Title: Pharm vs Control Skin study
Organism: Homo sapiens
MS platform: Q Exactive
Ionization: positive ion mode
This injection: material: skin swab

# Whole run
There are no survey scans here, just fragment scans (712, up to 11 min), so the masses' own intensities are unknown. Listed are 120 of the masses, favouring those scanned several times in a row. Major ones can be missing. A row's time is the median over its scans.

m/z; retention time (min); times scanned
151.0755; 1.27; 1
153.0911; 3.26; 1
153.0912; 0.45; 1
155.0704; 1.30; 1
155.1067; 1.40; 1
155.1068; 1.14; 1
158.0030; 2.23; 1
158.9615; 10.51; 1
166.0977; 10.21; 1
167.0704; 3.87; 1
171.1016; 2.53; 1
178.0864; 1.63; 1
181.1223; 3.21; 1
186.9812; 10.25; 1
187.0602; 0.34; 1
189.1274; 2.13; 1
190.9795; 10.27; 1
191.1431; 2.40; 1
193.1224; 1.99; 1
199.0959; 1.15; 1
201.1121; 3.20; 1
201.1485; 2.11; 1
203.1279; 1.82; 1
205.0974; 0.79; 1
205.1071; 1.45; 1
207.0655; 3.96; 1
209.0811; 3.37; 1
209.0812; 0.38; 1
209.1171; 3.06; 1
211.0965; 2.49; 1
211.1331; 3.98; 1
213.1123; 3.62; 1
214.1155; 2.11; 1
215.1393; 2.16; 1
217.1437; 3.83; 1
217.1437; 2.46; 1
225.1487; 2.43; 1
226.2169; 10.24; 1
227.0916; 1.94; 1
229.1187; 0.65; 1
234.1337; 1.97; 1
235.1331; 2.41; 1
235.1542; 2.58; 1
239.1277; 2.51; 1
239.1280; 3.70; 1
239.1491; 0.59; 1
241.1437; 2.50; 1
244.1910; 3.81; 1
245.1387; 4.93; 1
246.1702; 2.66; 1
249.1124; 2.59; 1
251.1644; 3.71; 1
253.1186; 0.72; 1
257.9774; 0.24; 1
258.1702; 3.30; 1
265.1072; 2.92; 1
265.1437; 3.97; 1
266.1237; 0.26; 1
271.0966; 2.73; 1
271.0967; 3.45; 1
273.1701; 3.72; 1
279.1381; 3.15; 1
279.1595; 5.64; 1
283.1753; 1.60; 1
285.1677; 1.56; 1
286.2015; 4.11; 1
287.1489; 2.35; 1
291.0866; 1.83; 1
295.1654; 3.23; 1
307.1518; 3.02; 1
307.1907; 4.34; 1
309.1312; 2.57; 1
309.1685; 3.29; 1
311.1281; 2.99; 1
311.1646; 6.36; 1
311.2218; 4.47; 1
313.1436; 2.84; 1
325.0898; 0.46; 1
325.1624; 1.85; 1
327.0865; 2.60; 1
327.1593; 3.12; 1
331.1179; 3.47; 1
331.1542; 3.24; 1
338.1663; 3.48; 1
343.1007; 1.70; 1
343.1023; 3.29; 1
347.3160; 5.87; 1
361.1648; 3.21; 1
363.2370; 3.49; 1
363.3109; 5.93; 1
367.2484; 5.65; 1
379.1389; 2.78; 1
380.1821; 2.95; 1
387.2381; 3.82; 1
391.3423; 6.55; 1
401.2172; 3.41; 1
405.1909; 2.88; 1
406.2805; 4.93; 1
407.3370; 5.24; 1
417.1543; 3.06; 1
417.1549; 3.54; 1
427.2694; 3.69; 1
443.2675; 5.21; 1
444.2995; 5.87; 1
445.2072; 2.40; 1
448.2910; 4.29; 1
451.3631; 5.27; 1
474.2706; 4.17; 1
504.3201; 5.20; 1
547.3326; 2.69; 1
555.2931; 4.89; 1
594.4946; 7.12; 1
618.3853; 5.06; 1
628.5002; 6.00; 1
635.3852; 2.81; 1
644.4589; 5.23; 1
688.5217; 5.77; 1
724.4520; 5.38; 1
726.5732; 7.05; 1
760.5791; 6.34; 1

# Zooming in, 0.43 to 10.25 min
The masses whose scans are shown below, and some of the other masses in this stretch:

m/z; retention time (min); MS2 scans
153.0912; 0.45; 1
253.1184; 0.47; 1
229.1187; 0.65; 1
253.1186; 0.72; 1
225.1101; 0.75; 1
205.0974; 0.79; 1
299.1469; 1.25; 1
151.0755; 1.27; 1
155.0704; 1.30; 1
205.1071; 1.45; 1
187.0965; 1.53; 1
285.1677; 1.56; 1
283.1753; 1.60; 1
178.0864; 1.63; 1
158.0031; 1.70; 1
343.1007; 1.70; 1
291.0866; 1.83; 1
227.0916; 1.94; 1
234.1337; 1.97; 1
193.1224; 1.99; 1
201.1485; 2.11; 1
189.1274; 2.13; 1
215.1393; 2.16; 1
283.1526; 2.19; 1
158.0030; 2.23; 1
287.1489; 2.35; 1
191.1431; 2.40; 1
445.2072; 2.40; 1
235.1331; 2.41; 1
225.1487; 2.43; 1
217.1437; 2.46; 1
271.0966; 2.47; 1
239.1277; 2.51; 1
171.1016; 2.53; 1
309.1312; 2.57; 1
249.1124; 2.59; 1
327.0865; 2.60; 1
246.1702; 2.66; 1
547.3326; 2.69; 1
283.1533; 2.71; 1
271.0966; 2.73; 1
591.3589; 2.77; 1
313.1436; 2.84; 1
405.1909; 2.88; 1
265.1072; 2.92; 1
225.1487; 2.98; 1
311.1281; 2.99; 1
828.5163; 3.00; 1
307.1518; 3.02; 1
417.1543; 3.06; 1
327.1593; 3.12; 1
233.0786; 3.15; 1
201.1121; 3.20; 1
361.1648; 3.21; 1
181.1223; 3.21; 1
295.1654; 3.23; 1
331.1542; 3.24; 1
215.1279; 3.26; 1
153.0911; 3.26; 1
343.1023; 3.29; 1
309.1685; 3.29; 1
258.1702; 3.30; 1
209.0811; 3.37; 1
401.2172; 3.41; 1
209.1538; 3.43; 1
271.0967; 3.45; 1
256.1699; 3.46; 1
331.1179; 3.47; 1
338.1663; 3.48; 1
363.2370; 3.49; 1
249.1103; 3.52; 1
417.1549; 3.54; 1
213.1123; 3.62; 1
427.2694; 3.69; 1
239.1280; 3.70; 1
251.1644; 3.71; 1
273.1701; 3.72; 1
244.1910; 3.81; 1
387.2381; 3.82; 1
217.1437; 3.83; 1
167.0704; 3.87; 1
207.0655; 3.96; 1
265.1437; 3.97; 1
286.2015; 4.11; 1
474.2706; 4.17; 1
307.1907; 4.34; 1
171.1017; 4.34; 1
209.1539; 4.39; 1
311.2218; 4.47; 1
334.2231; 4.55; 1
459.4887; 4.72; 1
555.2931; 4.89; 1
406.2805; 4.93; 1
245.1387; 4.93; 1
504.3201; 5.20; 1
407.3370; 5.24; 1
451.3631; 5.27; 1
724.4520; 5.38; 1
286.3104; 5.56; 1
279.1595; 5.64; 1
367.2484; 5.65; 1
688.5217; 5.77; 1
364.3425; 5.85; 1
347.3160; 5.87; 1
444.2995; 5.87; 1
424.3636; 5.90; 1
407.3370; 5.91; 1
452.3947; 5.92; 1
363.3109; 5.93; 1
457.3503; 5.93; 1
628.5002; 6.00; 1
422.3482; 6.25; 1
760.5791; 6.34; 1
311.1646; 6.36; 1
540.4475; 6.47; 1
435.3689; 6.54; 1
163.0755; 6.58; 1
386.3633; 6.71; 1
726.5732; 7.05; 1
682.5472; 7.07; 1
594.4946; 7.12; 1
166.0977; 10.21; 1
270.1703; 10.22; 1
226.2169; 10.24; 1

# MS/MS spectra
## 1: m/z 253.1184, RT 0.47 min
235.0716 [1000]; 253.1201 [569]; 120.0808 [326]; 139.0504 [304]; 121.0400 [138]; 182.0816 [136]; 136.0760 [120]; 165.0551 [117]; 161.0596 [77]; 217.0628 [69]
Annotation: Small ions: 139.0504 C6H7N2O2+, 136.0760 C8H10NO+, 120.0808 C8H10N+. No confident formula. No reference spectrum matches.

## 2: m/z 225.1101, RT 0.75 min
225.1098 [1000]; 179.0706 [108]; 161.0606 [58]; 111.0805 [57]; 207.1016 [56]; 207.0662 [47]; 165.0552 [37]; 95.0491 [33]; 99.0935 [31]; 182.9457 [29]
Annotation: Ion formula probably C10H18NaO4+. May be an in-source fragment.

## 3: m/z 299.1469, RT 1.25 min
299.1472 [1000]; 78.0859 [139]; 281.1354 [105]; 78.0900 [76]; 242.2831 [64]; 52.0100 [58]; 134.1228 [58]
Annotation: The ion is C13H24NaO6+. This scan alone may not settle the call.

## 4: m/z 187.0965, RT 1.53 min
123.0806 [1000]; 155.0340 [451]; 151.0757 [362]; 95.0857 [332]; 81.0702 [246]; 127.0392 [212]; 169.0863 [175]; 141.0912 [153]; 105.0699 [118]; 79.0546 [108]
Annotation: Likely formula C9H14O4 ([M+H]+, ion C9H15O4+).
Fragment ions: m/z 169.0863 C9H13O3+; m/z 151.0757 C9H11O2+; m/z 141.0912 C8H13O2+; m/z 127.0392 C6H7O3+; m/z 123.0806 C8H11O+; m/z 105.0699 C8H9+; m/z 95.0857 C7H11+; m/z 81.0702 C6H9+; m/z 79.0546 C6H7+

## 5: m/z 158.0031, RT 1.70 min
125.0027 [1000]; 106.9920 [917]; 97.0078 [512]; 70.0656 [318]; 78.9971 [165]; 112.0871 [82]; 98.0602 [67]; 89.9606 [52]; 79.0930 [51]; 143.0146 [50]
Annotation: No confident formula. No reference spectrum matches.

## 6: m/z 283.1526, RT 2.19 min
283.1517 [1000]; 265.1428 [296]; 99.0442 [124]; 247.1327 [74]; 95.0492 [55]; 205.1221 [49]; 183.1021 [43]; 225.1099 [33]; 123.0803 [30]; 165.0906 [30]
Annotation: Precursor loses H2O to 265.1428, 2 H2O to 247.1327. Small ions: 123.0803 C8H11O+, 99.0442 C5H7O2+, 95.0492 C6H7O+. No confident formula. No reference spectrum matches.

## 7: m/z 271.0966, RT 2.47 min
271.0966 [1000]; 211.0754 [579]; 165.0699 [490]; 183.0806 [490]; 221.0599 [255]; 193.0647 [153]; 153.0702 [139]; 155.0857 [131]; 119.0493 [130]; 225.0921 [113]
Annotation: Tentatively COc1cc(C=Cc2ccc(O)c(C=O)c2)ccc1O or a related isomer (C16H14O4, [M+H]+).
Chance of each structure for C16H14O4 [M+H]+: COc1cc(C=Cc2ccc(O)c(C=O)c2)ccc1O (12%); COc1cc(C=Cc2ccc(O)cc2)cc(C=O)c1O (in silico) (5%); none of these (83%)
Fragment ions: m/z 271.0966 precursor; m/z 225.0921 C15H13O2+; m/z 221.0599 C15H9O2+; m/z 211.0754 C14H11O2+; m/z 193.0647 C14H9O+; m/z 183.0806 C13H11O+; m/z 165.0699 C13H9+; m/z 155.0857 C12H11+; m/z 153.0702 C12H9+; m/z 119.0493 C8H7O+

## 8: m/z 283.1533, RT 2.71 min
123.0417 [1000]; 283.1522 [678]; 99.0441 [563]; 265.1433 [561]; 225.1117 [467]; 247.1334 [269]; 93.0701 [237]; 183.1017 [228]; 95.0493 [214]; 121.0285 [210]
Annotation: Precursor loses H2O to 265.1433, 2 H2O to 247.1334. Small ions: 99.0441 C5H7O2+, 95.0493 C6H7O+, 93.0701 C7H9+. No confident formula. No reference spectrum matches.

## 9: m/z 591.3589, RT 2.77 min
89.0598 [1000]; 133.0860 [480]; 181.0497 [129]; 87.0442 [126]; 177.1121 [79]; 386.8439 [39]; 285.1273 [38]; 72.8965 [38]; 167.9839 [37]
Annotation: [M+H]+ of C26H54O14; best candidate, uncertain: HO-PEG13-OH, OCCOCCOCCOCCOCCOCCOCCOCCOCCOCCOCCOCCOCCO.
Chance of each structure for C26H54O14 [M+H]+: HO-PEG13-OH, OCCOCCOCCOCCOCCOCCOCCOCCOCCOCCOCCOCCOCCO (68%); none of these (32%)
Fragment ions: m/z 181.0497 C9H9O4+; m/z 177.1121 C8H17O4+; m/z 133.0860 C6H13O3+; m/z 89.0598 C4H9O2+; m/z 87.0442 C4H7O2+

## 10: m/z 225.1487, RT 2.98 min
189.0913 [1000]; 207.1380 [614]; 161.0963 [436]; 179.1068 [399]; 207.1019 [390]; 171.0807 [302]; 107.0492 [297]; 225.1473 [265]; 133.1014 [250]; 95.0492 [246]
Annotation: Likely formula C13H20O3 ([M+H]+, ion C13H21O3+).
Fragment ions: m/z 225.1473 precursor; m/z 207.1380 C13H19O2+; m/z 179.1068 C11H15O2+; m/z 161.0963 C11H13O+; m/z 133.1014 C10H13+; m/z 107.0492 C7H7O+; m/z 95.0492 C6H7O+

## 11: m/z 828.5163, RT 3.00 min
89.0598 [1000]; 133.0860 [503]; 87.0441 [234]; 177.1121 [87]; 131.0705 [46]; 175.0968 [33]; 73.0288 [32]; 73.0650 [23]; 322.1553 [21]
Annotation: Likely OCCOCCOCCOCCOCCOCCOCCOCCOCCOCCOCCOCCOCCOCCOCCOCCOCCOCCO (C36H74O19, [M+NH4]+).
Chance of each structure for C36H74O19 [M+NH4]+: OCCOCCOCCOCCOCCOCCOCCOCCOCCOCCOCCOCCOCCOCCOCCOCCOCCOCCO (70%); none of these (30%)
Fragment ions: m/z 177.1121 C8H17O4+ (*CCOCCOCCOCCO); m/z 133.0860 C6H13O3+ (*CCOCCOCCO); m/z 131.0705 C6H11O3+; m/z 89.0598 C4H9O2+ (*CCOCCO); m/z 87.0441 C4H7O2+

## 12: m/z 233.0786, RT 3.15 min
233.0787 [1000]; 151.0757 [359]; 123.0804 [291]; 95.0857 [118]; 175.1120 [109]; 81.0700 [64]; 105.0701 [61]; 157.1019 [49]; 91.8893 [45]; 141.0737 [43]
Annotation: Likely formula C11H14O4 ([M+Na]+, ion C11H14NaO4+). This scan alone may not settle the call.
Chance of each structure for C11H14O4 [M+Na]+: COc1ccc(CCC(=O)O)cc1OC (22%); COc1ccc(OC)c(CCC(=O)O)c1 (3%); none of these (75%)
Fragment ions: m/z 233.0787 precursor; m/z 151.0757 C9H11O2+; m/z 123.0804 C8H11O+; m/z 105.0701 C8H9+; m/z 95.0857 C7H11+; m/z 81.0700 C6H9+

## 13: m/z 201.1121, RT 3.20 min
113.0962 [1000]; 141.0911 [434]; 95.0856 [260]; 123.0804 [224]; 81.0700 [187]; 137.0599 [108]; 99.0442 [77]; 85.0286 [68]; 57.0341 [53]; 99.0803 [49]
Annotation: Likely formula C10H16O4 ([M+H]+, ion C10H17O4+).
Fragment ions: m/z 141.0911 C8H13O2+; m/z 137.0599 C8H9O2+; m/z 123.0804 C8H11O+; m/z 113.0962 C7H13O+; m/z 99.0803 C6H11O+; m/z 99.0442 C5H7O2+; m/z 95.0856 C7H11+; m/z 85.0286 C4H5O2+; m/z 81.0700 C6H9+; m/z 57.0341 C3H5O+

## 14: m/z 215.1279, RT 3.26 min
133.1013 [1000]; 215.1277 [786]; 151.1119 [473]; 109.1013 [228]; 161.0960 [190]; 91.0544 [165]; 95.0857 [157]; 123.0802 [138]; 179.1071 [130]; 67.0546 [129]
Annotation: A weak lead: FA 11:2;O2, C11H18O4, [M+H]+.
Fragment ions: m/z 215.1277 precursor; m/z 179.1071 C11H15O2+; m/z 161.0960 C11H13O+; m/z 151.1119 C10H15O+; m/z 133.1013 C10H13+; m/z 123.0802 C8H11O+; m/z 109.1013 C8H13+; m/z 95.0857 C7H11+; m/z 91.0544 C7H7+; m/z 67.0546 C5H7+

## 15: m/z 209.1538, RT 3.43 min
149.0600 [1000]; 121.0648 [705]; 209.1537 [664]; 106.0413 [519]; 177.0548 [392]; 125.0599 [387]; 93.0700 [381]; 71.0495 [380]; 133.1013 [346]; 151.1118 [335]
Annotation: Likely formula C13H20O2 ([M+H]+, ion C13H21O2+).
Fragment ions: m/z 209.1537 precursor; m/z 151.1118 C10H15O+; m/z 133.1013 C10H13+; m/z 125.0599 C7H9O2+; m/z 121.0648 C8H9O+; m/z 106.0413 C7H6O+•; m/z 93.0700 C7H9+; m/z 71.0495 C4H7O+

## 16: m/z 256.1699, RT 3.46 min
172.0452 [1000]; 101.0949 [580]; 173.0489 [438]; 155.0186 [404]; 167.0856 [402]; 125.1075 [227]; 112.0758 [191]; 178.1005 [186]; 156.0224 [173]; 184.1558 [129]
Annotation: The ion is C17H22NO+. This scan alone may not settle the call. Some main peaks are unassigned, so the spectrum may be mixed.

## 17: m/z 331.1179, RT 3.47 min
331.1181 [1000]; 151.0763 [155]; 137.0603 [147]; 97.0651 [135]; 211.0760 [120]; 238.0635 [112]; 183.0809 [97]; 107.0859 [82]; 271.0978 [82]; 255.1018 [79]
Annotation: Likely formula C18H18O6 ([M+H]+, ion C18H19O6+).
Chance of each structure for C18H18O6 [M+H]+: COc1cc2c(c(OC)c1)Oc1cc(C)cc(OC)c1C(=O)OC2 (5%); COC1=C(OC)C(=O)C(Cc2ccc(CC(=O)O)cc2)=C(C)C1=O (4%); Dehydrodiveratraldehyde, COc1cc(C=O)cc(-c2cc(C=O)cc(OC)c2OC)c1OC (4%); none of these (87%)
Fragment ions: m/z 331.1181 precursor; m/z 271.0978 C16H15O4+; m/z 255.1018 C16H15O3+; m/z 238.0635 C15H10O3+•; m/z 211.0760 C14H11O2+; m/z 183.0809 C13H11O+; m/z 151.0763 C9H11O2+; m/z 137.0603 C8H9O2+; m/z 107.0859 C8H11+; m/z 97.0651 C6H9O+

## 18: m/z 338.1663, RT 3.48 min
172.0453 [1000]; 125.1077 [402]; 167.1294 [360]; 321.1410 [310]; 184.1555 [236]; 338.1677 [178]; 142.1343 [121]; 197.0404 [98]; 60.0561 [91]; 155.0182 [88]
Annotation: Precursor loses NH3 to 321.1410. Small ions: 167.1294 C8H15N4+, 142.1343 C7H16N3+, 125.1077 C7H13N2+. No confident formula. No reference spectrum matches.

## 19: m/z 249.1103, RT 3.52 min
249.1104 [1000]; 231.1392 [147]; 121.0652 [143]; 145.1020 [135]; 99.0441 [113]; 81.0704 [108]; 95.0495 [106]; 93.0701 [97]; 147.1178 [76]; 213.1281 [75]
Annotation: Likely formula C12H18O4 ([M+Na]+, ion C12H18NaO4+). This scan alone may not settle the call.
Fragment ions: m/z 249.1104 precursor; m/z 147.1178 C11H15+; m/z 145.1020 C11H13+; m/z 121.0652 C8H9O+; m/z 99.0441 C5H7O2+; m/z 95.0495 C6H7O+; m/z 93.0701 C7H9+; m/z 81.0704 C6H9+

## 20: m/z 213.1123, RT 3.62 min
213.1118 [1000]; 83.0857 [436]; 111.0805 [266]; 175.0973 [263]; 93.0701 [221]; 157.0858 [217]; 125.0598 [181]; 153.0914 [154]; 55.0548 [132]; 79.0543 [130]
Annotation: Likely formula C11H16O4 ([M+H]+, ion C11H17O4+).
Chance of each structure for C11H16O4 [M+H]+: 8-oxo-8-prop-2-ynoxyoctanoic acid, C#CCOC(=O)CCCCCCC(=O)O (42%); none of these (58%)
Fragment ions: m/z 213.1118 precursor; m/z 175.0973 C8H15O4+; m/z 157.0858 C8H13O3+; m/z 153.0914 C9H13O2+; m/z 125.0598 C7H9O2+; m/z 111.0805 C7H11O+; m/z 93.0701 C7H9+; m/z 83.0857 C6H11+; m/z 79.0543 C6H7+; m/z 55.0548 C4H7+

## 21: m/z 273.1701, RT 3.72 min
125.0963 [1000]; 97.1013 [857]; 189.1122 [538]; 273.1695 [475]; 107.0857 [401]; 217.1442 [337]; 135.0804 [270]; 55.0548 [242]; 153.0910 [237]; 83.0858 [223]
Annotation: Likely formula C14H24O5 ([M+H]+, ion C14H25O5+).
Fragment ions: m/z 273.1695 precursor; m/z 217.1442 C11H21O4+; m/z 189.1122 C9H17O4+; m/z 153.0910 C9H13O2+; m/z 135.0804 C9H11O+; m/z 125.0963 C8H13O+; m/z 107.0857 C8H11+; m/z 97.1013 C7H13+; m/z 83.0858 C6H11+; m/z 55.0548 C4H7+

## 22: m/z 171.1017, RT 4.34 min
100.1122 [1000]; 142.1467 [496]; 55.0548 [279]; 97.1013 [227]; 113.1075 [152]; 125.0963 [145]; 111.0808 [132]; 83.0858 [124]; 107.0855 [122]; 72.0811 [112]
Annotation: Likely formula C9H14O3 ([M+H]+, ion C9H15O3+). Some main peaks are unassigned, so the spectrum may be mixed.

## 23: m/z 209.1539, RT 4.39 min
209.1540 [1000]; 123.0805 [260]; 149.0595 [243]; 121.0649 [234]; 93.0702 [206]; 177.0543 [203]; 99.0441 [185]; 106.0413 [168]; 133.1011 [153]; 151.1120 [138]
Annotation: Likely formula C13H20O2 ([M+H]+, ion C13H21O2+).
Fragment ions: m/z 209.1540 precursor; m/z 151.1120 C10H15O+; m/z 133.1011 C10H13+; m/z 123.0805 C8H11O+; m/z 121.0649 C8H9O+; m/z 106.0413 C7H6O+•; m/z 99.0441 C5H7O2+; m/z 93.0702 C7H9+

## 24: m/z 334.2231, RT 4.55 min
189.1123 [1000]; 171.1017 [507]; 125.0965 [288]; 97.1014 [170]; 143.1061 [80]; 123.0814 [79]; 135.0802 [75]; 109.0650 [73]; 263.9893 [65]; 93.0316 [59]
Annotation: Ion formula probably C16H32NO6+. This ion alone may not settle the call.
Fragment ions: m/z 189.1123 C9H17O4+; m/z 171.1017 C9H15O3+; m/z 143.1061 C8H15O2+; m/z 135.0802 C9H11O+; m/z 125.0965 C8H13O+; m/z 123.0814 C8H11O+; m/z 109.0650 C7H9O+; m/z 97.1014 C7H13+

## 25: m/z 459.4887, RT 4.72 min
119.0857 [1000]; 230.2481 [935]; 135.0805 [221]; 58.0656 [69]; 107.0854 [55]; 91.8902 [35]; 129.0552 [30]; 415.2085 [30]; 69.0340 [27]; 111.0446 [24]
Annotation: Ion formula probably C28H63N2O2+.

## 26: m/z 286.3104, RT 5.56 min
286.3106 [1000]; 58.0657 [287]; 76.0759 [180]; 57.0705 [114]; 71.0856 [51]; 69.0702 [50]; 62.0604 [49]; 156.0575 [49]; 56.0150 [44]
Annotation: Likely formula C18H39NO ([M+H]+, ion C18H40NO+).
Fragment ions: m/z 286.3106 precursor; m/z 76.0759 C3H10NO+; m/z 71.0856 C5H11+; m/z 69.0702 C5H9+; m/z 62.0604 C2H8NO+; m/z 58.0657 C3H8N+; m/z 57.0705 C4H9+

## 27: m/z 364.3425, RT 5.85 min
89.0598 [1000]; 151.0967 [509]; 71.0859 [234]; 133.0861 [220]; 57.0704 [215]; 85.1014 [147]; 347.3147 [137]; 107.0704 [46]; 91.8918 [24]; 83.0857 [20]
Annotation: Tentatively 2-[2-(2-tetradecoxyethoxy)ethoxy]ethanol, CCCCCCCCCCCCCCOCCOCCOCCO or a related isomer (C20H42O4, [M+NH4]+).
Chance of each structure for C20H42O4 [M+NH4]+: 2-[2-(2-tetradecoxyethoxy)ethoxy]ethanol, CCCCCCCCCCCCCCOCCOCCOCCO (40%); none of these (60%)
Fragment ions: m/z 151.0967 C6H15O4+; m/z 107.0704 C4H11O3+; m/z 85.1014 C6H13+; m/z 71.0859 C5H11+; m/z 57.0704 C4H9+

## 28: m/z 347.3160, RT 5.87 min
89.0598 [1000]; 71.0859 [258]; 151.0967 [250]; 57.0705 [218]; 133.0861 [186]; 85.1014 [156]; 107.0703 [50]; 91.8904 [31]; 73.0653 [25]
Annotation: Comes out with scan 27, and together they fit one molecule, C20H42O4, as [M+NH4]+ there and [M+H]+ here. So this ion is probably C20H43O4+.
Fragment ions: m/z 151.0967 C6H15O4+; m/z 107.0703 C4H11O3+; m/z 85.1014 C6H13+; m/z 71.0859 C5H11+; m/z 57.0705 C4H9+

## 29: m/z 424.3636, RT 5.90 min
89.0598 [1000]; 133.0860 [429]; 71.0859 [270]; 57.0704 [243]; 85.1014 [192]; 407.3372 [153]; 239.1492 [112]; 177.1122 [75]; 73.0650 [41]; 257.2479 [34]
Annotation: Tentatively Laureth-5, CCCCCCCCCCCCOCCOCCOCCOCCOCCO or a related isomer (C22H46O6, [M+NH4]+).
Fragment ions: m/z 407.3372 C22H47O6+; m/z 239.1492 C10H23O6+; m/z 85.1014 C6H13+; m/z 73.0650 C4H9O+; m/z 71.0859 C5H11+; m/z 57.0704 C4H9+

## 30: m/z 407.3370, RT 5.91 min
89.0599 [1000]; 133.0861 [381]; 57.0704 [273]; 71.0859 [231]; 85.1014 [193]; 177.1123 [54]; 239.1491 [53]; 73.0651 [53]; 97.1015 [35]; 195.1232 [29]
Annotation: Comes out with scan 29, and the two masses fit one molecule, C22H46O6, as [M+NH4]+ there and [M+H]+ here. So this ion is probably C22H47O6+.
Fragment ions: m/z 239.1491 C10H23O6+; m/z 85.1014 C6H13+; m/z 73.0651 C4H9O+; m/z 71.0859 C5H11+; m/z 57.0704 C4H9+

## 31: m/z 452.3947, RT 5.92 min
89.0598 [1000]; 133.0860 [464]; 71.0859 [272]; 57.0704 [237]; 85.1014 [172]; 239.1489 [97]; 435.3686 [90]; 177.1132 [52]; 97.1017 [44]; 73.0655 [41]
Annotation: Tentatively CCCCCCCCCCCCCCOCCOCCOCCOCCOCCO or a related isomer (C24H50O6, [M+NH4]+). Likely class: Organooxygen compounds.
Fragment ions: m/z 435.3686 C24H51O6+; m/z 239.1489 C10H23O6+; m/z 97.1017 C7H13+; m/z 85.1014 C6H13+; m/z 73.0655 C4H9O+; m/z 71.0859 C5H11+; m/z 57.0704 C4H9+

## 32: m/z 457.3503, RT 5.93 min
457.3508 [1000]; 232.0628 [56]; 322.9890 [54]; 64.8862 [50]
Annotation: Comes out with scan 31, and together they fit one molecule, C24H50O6, as [M+NH4]+ there and [M+Na]+ here. The ion is then C24H50NaO6+.

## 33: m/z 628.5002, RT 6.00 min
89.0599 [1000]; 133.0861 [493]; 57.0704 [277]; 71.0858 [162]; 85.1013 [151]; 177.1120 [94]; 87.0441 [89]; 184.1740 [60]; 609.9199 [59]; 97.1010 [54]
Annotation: Likely formula C32H66O10 ([M+NH4]+, ion C32H70NO10+).
Chance of each structure for C32H66O10 [M+NH4]+: CCCCCCCCCCCCCCOCCOCCOCCOCCOCCOCCOCCOCCOCCO (50%); none of these (50%)
Fragment ions: m/z 177.1120 C8H17O4+; m/z 133.0861 C6H13O3+; m/z 97.1010 C7H13+; m/z 89.0599 C4H9O2+; m/z 87.0441 C4H7O2+; m/z 85.1013 C6H13+; m/z 71.0858 C5H11+; m/z 57.0704 C4H9+

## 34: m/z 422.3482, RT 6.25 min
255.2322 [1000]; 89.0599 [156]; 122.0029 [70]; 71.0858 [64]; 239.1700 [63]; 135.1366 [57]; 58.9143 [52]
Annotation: Ion formula probably C22H48NO6+. Some main peaks are unassigned, so the spectrum may be mixed.

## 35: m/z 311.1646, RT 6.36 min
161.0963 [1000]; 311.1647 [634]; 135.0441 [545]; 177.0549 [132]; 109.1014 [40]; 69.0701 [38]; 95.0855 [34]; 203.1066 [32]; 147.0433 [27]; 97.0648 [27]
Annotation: Putatively Avobenzone (C20H22O3, [M+H]+): COc1ccc(C(=O)CC(=O)c2ccc(C(C)(C)C)cc2)cc1.
Fragment ions: m/z 311.1647 precursor; m/z 203.1066 C13H15O2+ (*C(=O)CC(=O)c1ccc(C(C)(C)C)cc1); m/z 177.0549 C10H9O3+ (*C(=O)CC(=O)c1ccc(OC)cc1); m/z 161.0963 C11H13O+ (*C(=O)c1ccc(C(C)(C)C)cc1); m/z 147.0433 C9H7O2+; m/z 135.0441 C8H7O2+ methylenedioxybenzyl or methoxybenzoyl; m/z 109.1014 C8H13+; m/z 95.0855 C7H11+

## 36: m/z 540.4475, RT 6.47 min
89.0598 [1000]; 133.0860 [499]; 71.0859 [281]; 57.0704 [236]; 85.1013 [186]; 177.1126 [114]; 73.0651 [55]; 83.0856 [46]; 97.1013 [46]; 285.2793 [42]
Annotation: Likely formula C28H58O8 ([M+NH4]+, ion C28H62NO8+). Likely class: Organooxygen compounds.
Chance of each structure for C28H58O8 [M+NH4]+: CCCCCCCCCCCCCCOCCOCCOCCOCCOCCOCCOCCO (48%); none of these (52%)
Fragment ions: m/z 285.2793 C18H37O2+; m/z 97.1013 C7H13+; m/z 85.1013 C6H13+; m/z 83.0856 C6H11+; m/z 73.0651 C4H9O+; m/z 71.0859 C5H11+; m/z 57.0704 C4H9+

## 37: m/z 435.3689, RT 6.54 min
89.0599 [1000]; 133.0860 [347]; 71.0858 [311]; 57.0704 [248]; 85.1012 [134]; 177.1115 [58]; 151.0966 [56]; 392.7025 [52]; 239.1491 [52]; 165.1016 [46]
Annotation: Likely formula C24H50O6 ([M+H]+, ion C24H51O6+). Likely class: Organooxygen compounds.
Chance of each structure for C24H50O6 [M+H]+: CCCCCCCCCCCCCCOCCOCCOCCOCCOCCO (53%); none of these (47%)
Fragment ions: m/z 239.1491 C10H23O6+; m/z 151.0966 C6H15O4+; m/z 85.1012 C6H13+; m/z 71.0858 C5H11+; m/z 57.0704 C4H9+

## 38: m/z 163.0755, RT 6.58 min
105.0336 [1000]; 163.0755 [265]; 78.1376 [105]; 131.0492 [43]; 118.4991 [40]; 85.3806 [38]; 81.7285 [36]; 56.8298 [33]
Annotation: Likely formula C10H10O2 ([M+H]+, ion C10H11O2+). This scan alone may not settle the call.
Fragment ions: m/z 163.0755 precursor; m/z 131.0492 C9H7O+; m/z 105.0336 C7H5O+

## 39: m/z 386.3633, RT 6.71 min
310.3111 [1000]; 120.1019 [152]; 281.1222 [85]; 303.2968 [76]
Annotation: The ion is C23H48NO3+.
Fragment ions: m/z 310.3111 C20H40NO+; m/z 120.1019 C5H14NO2+

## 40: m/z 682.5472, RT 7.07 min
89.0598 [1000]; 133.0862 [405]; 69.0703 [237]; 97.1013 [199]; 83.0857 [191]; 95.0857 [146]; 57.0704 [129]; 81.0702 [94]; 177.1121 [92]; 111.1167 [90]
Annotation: Tentatively CCCCCCCCC=CCCCCCCCCOCCOCCOCCOCCOCCOCCOCCOCCOCCO or a related isomer (C36H72O10, [M+NH4]+).
Fragment ions: m/z 111.1167 C8H15+; m/z 97.1013 C7H13+; m/z 95.0857 C7H11+; m/z 83.0857 C6H11+; m/z 81.0702 C6H9+; m/z 69.0703 C5H9+; m/z 57.0704 C4H9+

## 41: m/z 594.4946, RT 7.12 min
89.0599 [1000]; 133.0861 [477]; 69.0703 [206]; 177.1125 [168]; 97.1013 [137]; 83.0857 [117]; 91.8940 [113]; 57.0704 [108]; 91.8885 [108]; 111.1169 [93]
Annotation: Tentatively CCCCCCCCC=CCCCCCCCCOCCOCCOCCOCCOCCOCCOCCO or a related isomer (C32H64O8, [M+NH4]+).
Fragment ions: m/z 111.1169 C8H15+; m/z 97.1013 C7H13+; m/z 83.0857 C6H11+; m/z 69.0703 C5H9+; m/z 57.0704 C4H9+

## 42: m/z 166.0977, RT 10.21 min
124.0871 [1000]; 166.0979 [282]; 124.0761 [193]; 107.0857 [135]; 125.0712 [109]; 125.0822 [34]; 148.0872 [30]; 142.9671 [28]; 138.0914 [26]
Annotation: Likely formula C8H11N3O ([M+H]+, ion C8H12N3O+).
Chance of each structure for C8H11N3O [M+H]+: N-(4,6-dimethylpyrimidin-2-yl)acetamide, CC(=O)Nc1nc(C)cc(C)n1 (17%); N-(2,5-dimethylpyrimidin-4-yl)acetamide, CC(=O)Nc1nc(C)ncc1C (in silico) (3%); none of these (80%)
Fragment ions: m/z 166.0979 precursor; m/z 125.0712 C6H9N2O+; m/z 124.0871 C6H10N3+; m/z 124.0761 C7H10NO+

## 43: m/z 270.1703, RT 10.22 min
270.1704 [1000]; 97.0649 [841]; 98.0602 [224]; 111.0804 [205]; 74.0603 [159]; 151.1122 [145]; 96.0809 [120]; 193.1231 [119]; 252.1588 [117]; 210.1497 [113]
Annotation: The ion is C14H24NO4+.
Fragment ions: m/z 270.1704 precursor; m/z 252.1588 C14H22NO3+; m/z 210.1497 C12H20NO2+; m/z 193.1231 C12H17O2+; m/z 151.1122 C10H15O+; m/z 111.0804 C7H11O+; m/z 98.0602 C5H8NO+; m/z 97.0649 C6H9O+; m/z 96.0809 C6H10N+; m/z 74.0603 C3H8NO+

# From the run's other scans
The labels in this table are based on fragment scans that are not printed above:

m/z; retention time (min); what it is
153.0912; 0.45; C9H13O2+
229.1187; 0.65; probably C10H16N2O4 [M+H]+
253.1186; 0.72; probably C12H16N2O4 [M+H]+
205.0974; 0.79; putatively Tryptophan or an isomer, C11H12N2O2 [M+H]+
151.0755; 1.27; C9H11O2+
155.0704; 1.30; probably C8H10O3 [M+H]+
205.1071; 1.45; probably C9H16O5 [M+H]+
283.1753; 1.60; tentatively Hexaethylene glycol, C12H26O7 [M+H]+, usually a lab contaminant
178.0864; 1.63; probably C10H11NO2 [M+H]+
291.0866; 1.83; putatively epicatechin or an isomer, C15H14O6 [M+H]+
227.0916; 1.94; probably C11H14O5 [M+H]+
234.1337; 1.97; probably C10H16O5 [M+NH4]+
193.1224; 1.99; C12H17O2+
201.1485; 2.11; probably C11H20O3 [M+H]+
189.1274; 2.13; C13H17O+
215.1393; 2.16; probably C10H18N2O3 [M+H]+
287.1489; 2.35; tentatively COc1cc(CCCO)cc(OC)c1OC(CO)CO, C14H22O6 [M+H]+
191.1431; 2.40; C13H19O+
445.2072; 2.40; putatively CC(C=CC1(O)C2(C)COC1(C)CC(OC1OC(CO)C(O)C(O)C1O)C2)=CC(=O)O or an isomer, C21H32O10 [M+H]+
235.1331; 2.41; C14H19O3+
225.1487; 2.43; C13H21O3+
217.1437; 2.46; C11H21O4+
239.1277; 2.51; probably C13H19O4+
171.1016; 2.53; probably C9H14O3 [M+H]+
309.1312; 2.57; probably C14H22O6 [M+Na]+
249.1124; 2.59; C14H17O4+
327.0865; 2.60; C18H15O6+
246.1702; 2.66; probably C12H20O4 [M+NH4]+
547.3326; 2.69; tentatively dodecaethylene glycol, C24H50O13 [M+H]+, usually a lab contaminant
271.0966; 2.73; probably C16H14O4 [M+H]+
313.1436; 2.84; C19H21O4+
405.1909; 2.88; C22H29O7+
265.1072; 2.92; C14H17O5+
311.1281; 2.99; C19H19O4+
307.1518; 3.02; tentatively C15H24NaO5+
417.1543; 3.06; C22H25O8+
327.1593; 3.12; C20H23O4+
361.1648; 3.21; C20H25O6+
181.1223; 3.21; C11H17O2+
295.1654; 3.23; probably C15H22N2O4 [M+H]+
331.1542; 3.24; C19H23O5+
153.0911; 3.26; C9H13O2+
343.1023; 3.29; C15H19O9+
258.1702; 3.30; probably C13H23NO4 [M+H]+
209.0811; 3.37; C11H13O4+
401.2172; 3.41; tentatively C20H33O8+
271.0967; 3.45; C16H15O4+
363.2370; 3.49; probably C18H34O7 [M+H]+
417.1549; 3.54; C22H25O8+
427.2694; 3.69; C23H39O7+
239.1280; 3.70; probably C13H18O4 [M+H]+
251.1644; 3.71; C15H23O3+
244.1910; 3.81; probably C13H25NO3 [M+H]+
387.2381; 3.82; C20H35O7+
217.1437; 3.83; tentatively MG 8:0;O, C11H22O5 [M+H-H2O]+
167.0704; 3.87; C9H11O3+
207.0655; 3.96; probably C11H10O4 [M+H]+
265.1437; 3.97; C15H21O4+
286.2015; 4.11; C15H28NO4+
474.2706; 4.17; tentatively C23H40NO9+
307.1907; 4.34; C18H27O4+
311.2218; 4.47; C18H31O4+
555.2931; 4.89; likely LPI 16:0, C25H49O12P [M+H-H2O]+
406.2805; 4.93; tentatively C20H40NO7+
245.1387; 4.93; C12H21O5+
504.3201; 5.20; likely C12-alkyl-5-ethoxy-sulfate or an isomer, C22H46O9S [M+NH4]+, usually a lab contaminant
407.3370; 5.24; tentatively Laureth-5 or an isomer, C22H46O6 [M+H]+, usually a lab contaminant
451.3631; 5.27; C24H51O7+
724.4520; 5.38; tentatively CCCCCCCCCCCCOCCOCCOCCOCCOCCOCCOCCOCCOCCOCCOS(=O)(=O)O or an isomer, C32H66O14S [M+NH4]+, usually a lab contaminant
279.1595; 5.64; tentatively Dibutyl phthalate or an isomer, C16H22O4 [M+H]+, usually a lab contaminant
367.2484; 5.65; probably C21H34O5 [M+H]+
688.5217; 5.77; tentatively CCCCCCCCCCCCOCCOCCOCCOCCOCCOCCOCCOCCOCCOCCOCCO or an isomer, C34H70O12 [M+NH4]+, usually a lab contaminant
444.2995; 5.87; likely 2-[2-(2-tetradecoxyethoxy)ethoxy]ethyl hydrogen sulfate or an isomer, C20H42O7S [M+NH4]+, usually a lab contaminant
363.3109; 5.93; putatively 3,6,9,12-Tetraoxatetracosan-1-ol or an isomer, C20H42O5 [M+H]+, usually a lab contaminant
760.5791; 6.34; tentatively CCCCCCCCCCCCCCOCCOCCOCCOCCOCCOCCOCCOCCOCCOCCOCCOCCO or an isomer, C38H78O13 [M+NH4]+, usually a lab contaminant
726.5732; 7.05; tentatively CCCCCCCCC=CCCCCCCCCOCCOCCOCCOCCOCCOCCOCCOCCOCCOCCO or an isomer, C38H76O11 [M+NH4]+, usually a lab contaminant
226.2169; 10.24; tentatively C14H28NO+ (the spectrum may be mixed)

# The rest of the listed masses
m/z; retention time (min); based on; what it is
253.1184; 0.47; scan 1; unlabelled
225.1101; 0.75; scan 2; tentatively C10H18NaO4+
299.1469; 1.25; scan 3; probably C13H24NaO6+
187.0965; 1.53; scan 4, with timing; probably [M+H-H2O]+ of the molecule that gives 205.1071 (C9H16O5)
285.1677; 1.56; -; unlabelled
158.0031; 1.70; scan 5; unlabelled
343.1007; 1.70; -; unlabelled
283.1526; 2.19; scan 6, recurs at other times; unlabelled (perhaps background, or a peak's tail)
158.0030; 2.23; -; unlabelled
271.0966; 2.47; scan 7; tentatively COc1cc(C=Cc2ccc(O)c(C=O)c2)ccc1O or an isomer, C16H14O4 [M+H]+
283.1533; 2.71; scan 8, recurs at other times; unlabelled (perhaps background, or a peak's tail)
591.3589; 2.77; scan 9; tentatively HO-PEG13-OH, C26H54O14 [M+H]+, usually a lab contaminant
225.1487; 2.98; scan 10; probably C13H20O3 [M+H]+
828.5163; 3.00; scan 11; likely OCCOCCOCCOCCOCCOCCOCCOCCOCCOCCOCCOCCOCCOCCOCCOCCOCCOCCO, C36H74O19 [M+NH4]+, usually a lab contaminant
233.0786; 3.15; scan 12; probably C11H14O4 [M+Na]+
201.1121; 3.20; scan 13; probably C10H16O4 [M+H]+
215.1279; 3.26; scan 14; tentatively FA 11:2;O2, C11H18O4 [M+H]+
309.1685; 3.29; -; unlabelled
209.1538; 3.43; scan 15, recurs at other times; probably C13H20O2 [M+H]+ (perhaps background, or a peak's tail)
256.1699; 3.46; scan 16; probably C17H22NO+ (the spectrum may be mixed)
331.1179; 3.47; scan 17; probably C18H18O6 [M+H]+
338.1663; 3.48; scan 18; unlabelled
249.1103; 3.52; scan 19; probably C12H18O4 [M+Na]+
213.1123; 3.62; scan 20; probably C11H16O4 [M+H]+
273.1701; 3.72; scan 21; probably C14H24O5 [M+H]+
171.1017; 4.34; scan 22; probably C9H14O3 [M+H]+ (the spectrum may be mixed)
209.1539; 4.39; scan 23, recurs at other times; probably C13H20O2 [M+H]+ (perhaps background, or a peak's tail)
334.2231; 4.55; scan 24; tentatively C16H32NO6+
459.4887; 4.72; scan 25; tentatively C28H63N2O2+
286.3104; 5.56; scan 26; probably C18H39NO [M+H]+
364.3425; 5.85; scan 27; tentatively 2-[2-(2-tetradecoxyethoxy)ethoxy]ethanol or an isomer, C20H42O4 [M+NH4]+, usually a lab contaminant
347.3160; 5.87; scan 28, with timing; probably [M+H]+ of the molecule that gives 364.3425 (tentatively 2-[2-(2-tetradecoxyethoxy)ethoxy]ethanol or an isomer), usually a lab contaminant
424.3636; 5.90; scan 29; tentatively Laureth-5 or an isomer, C22H46O6 [M+NH4]+, usually a lab contaminant
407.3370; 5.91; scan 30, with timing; probably [M+H]+ of the molecule that gives 424.3636 (tentatively Laureth-5 or an isomer), usually a lab contaminant
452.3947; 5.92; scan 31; tentatively CCCCCCCCCCCCCCOCCOCCOCCOCCOCCO or an isomer, C24H50O6 [M+NH4]+, usually a lab contaminant
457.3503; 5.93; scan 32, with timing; probably [M+Na]+ of the molecule that gives 452.3947 (tentatively CCCCCCCCCCCCCCOCCOCCOCCOCCOCCO or an isomer), usually a lab contaminant
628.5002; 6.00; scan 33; probably C32H66O10 [M+NH4]+, in a PEG-type series, so probably a contaminant
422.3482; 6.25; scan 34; tentatively C22H48NO6+ (the spectrum may be mixed)
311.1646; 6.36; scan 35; putatively Avobenzone, C20H22O3 [M+H]+
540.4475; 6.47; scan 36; probably C28H58O8 [M+NH4]+, in a PEG-type series, so probably a contaminant
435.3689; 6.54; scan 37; probably C24H50O6 [M+H]+
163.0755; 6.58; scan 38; probably C10H10O2 [M+H]+
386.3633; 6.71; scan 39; C23H48NO3+
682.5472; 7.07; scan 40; tentatively CCCCCCCCC=CCCCCCCCCOCCOCCOCCOCCOCCOCCOCCOCCOCCO or an isomer, C36H72O10 [M+NH4]+, usually a lab contaminant
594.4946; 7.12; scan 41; tentatively CCCCCCCCC=CCCCCCCCCOCCOCCOCCOCCOCCOCCOCCO or an isomer, C32H64O8 [M+NH4]+, usually a lab contaminant
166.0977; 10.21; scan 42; probably C8H11N3O [M+H]+
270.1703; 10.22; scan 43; C14H24NO4+

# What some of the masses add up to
- At 1.45 min, 2 masses probably come from one molecule, C9H16O5: 205.1071 [M+H]+ and 187.0965 [M+H-H2O]+.
- At 5.85 min, 2 masses probably come from one molecule, tentatively 2-[2-(2-tetradecoxyethoxy)ethoxy]ethanol or an isomer (C20H42O4), usually a lab contaminant: 364.3425 [M+NH4]+ and 347.3160 [M+H]+.
- At 5.90 min, 2 masses probably come from one molecule, tentatively Laureth-5 or an isomer (C22H46O6), usually a lab contaminant: 424.3636 [M+NH4]+ and 407.3370 [M+H]+.
- At 5.92 min, 2 masses probably come from one molecule, tentatively CCCCCCCCCCCCCCOCCOCCOCCOCCOCCO or an isomer (C24H50O6), usually a lab contaminant: 452.3947 [M+NH4]+ and 457.3503 [M+Na]+.